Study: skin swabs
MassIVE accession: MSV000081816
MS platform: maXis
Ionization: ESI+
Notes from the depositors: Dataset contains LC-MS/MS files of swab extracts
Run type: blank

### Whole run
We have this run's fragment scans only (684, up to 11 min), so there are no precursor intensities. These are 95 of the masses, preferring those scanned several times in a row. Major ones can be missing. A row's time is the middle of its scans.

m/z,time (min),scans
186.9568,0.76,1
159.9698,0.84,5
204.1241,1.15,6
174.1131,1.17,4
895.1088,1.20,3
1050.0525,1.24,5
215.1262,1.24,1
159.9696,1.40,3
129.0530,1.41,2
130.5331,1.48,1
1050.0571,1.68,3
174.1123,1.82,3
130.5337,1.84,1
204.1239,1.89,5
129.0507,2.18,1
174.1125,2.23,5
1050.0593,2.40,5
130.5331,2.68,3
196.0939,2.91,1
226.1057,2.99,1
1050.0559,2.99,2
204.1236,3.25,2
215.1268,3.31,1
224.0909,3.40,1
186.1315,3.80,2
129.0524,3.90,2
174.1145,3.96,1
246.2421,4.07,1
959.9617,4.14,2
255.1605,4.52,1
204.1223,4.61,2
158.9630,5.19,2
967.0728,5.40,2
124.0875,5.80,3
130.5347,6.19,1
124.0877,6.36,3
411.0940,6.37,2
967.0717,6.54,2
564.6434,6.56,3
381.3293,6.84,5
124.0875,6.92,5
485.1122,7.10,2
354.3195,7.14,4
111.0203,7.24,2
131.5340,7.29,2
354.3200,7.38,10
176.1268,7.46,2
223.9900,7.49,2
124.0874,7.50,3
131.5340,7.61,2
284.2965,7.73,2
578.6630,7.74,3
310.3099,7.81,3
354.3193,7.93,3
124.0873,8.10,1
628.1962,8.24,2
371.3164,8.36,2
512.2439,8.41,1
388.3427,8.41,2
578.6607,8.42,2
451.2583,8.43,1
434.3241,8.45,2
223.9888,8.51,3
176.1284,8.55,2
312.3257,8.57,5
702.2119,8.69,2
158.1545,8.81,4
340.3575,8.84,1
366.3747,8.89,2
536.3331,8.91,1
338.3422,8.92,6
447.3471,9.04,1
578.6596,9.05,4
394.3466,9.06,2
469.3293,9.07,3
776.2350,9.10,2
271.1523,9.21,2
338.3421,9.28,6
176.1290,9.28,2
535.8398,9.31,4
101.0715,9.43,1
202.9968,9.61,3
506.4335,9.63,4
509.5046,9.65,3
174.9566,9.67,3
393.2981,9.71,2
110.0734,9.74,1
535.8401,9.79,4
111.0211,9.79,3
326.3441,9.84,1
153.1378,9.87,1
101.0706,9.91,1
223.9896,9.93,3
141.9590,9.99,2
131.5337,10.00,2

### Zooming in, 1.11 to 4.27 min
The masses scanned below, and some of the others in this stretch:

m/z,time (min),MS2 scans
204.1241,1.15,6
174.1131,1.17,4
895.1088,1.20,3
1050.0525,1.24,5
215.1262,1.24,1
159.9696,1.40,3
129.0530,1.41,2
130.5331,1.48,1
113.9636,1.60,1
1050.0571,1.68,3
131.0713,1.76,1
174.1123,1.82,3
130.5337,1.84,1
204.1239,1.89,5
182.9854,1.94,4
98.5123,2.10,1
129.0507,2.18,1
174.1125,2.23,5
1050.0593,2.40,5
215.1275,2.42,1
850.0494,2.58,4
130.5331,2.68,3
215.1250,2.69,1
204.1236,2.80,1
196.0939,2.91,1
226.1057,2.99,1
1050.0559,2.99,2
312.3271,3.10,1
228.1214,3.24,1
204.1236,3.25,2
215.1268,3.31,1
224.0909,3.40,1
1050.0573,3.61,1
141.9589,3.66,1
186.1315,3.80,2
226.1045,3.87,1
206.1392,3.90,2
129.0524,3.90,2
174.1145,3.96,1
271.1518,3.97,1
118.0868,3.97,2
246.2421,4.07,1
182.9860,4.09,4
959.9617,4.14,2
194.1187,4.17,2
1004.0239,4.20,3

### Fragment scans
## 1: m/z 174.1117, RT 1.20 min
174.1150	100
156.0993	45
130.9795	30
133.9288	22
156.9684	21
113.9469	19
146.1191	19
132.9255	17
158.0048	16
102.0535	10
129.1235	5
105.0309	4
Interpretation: No annotation.

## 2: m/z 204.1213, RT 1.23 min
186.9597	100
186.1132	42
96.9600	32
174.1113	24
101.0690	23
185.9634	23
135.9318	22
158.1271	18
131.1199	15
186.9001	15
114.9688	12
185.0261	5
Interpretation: Best ion formula, uncertain: C9H18NO4+. A better scan would help confirm this.

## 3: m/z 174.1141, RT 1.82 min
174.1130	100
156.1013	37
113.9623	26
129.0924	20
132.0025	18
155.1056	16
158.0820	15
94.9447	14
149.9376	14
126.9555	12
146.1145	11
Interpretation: Best ion formula, uncertain: C8H16NO3+. A better scan would help confirm this.

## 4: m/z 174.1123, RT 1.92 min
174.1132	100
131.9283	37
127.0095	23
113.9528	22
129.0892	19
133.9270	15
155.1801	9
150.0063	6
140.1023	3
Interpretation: Best ion formula, uncertain: C8H16NO3+.

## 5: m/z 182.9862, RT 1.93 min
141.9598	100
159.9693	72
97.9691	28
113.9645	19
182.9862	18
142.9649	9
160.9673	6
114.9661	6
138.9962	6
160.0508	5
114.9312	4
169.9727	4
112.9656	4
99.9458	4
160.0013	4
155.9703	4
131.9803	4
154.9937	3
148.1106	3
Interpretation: Reads as inorganic or metal-containing ion. Estimated probability 0.80.

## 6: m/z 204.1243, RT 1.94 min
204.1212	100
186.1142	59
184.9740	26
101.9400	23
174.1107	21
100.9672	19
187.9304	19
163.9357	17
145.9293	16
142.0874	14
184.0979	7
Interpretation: Best ion formula, uncertain: C9H18NO4+.

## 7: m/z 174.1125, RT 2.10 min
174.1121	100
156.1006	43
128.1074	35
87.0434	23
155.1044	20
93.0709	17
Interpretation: Likely formula C8H15NO3 ([M+H]+, ion C8H16NO3+). Estimated probability 0.95.
Peak assignments: 174.1121: C8H16NO3+ precursor; 156.1006: C8H14NO2+ loss of H2O; 128.1074: C7H14NO+ loss of CH2O2; 93.0709: C7H9+; 87.0434: C4H7O2+ loss of C4H9NO
Possible structures for C8H15NO3 [M+H]+ (probability): 1-(2-hydroxypropyl)pyrrolidine-2-carboxylic acid, CC(O)CN1CCCC1C(=O)O: 0.22; 2-[2-(1-hydroxyethyl)pyrrolidin-1-yl]acetic acid, CC(O)C1CCCN1CC(=O)O: 0.03; Acrylamide-sodium acrylate resin, CCC(CC(C)C(=O)O)C(N)=O: 0.03; something else: 0.72

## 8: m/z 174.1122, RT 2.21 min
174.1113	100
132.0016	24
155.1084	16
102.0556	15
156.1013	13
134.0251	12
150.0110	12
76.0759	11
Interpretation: Likely formula C8H15NO3 ([M+H]+, ion C8H16NO3+).

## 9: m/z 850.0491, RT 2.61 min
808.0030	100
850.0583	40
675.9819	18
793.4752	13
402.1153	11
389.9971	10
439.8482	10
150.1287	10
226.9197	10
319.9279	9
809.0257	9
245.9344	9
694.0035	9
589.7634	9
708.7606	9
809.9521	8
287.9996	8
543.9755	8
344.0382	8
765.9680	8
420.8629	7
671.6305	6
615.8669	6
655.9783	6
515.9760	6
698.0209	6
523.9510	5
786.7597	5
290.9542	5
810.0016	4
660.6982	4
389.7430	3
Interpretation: Precursor loses C3H6 to 808.0030.

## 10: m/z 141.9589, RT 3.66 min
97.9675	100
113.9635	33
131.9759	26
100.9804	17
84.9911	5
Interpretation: Reads as inorganic or metal-containing ion. A better scan would help confirm this. Estimated probability 0.72.

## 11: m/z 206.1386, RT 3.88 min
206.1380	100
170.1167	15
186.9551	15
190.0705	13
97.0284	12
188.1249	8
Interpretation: Likely formula C9H19NO4 ([M+H]+, ion C9H20NO4+).

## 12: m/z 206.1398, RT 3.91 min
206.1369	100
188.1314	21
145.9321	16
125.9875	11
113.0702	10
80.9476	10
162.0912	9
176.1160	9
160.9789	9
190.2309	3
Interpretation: Ion formula C9H20NO4+; adduct and structure open. A better scan would help confirm this.

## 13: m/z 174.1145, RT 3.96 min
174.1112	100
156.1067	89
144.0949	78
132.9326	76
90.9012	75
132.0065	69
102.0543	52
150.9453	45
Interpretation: Best ion formula, uncertain: C8H16NO3+. A better scan would help confirm this.

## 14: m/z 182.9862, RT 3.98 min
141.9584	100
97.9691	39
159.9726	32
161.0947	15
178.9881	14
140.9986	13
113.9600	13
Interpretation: Reads as inorganic or metal-containing ion. Estimated probability 0.80.

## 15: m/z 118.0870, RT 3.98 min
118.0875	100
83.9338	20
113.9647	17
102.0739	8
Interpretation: Best ion formula, uncertain: C5H12NO2+.

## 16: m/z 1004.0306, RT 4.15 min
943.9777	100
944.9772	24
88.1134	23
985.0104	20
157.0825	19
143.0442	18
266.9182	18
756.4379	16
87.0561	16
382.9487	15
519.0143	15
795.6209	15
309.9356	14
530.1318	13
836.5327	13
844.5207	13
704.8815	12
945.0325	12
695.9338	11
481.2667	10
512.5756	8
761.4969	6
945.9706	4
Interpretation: No confident match or formula.

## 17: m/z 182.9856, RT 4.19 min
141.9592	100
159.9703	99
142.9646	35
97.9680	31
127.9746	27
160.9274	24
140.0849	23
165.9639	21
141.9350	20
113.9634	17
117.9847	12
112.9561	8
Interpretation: Reads as inorganic or metal-containing ion. Estimated probability 0.80.

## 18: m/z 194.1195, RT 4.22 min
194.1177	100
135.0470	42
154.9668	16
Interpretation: Best ion formula, uncertain: C11H16NO2+. A better scan would help confirm this.

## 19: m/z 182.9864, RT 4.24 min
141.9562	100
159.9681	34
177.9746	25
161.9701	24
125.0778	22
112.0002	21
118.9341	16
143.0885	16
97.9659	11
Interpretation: Reads as inorganic or metal-containing ion. A better scan would help confirm this. Estimated probability 0.73.

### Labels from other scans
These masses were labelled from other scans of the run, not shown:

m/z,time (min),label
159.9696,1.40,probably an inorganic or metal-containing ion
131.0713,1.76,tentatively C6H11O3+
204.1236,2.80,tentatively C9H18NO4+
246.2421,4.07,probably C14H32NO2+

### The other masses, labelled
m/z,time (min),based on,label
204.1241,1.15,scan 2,tentatively C9H18NO4+
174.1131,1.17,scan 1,unknown
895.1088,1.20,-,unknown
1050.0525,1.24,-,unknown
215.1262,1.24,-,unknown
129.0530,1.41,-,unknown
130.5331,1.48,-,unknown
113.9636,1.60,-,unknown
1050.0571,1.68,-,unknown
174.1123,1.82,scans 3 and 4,tentatively C8H16NO3+
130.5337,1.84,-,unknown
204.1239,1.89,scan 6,tentatively C9H18NO4+
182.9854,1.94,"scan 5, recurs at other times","probably an inorganic or metal-containing ion (perhaps background, or a peak's tail)"
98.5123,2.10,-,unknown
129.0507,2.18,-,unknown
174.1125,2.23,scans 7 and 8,probably C8H15NO3 [M+H]+
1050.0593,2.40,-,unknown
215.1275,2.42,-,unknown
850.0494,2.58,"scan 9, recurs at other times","unknown (perhaps background, or a peak's tail)"
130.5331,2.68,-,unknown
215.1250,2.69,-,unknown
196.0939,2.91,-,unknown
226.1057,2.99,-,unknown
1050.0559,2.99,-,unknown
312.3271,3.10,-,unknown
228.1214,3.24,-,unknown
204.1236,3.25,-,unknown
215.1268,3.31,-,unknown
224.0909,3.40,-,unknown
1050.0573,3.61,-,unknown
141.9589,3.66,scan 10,probably an inorganic or metal-containing ion
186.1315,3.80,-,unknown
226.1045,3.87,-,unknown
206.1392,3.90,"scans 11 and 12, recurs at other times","probably C9H19NO4 [M+H]+ (perhaps background, or a peak's tail)"
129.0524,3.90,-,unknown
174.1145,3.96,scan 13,tentatively C8H16NO3+
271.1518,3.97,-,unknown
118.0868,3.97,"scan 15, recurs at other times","tentatively C5H12NO2+ (perhaps background, or a peak's tail)"
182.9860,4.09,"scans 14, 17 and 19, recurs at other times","probably an inorganic or metal-containing ion (perhaps background, or a peak's tail)"
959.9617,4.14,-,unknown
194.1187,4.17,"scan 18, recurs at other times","tentatively C11H16NO2+ (perhaps background, or a peak's tail)"
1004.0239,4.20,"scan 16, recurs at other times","unknown (perhaps background, or a peak's tail)"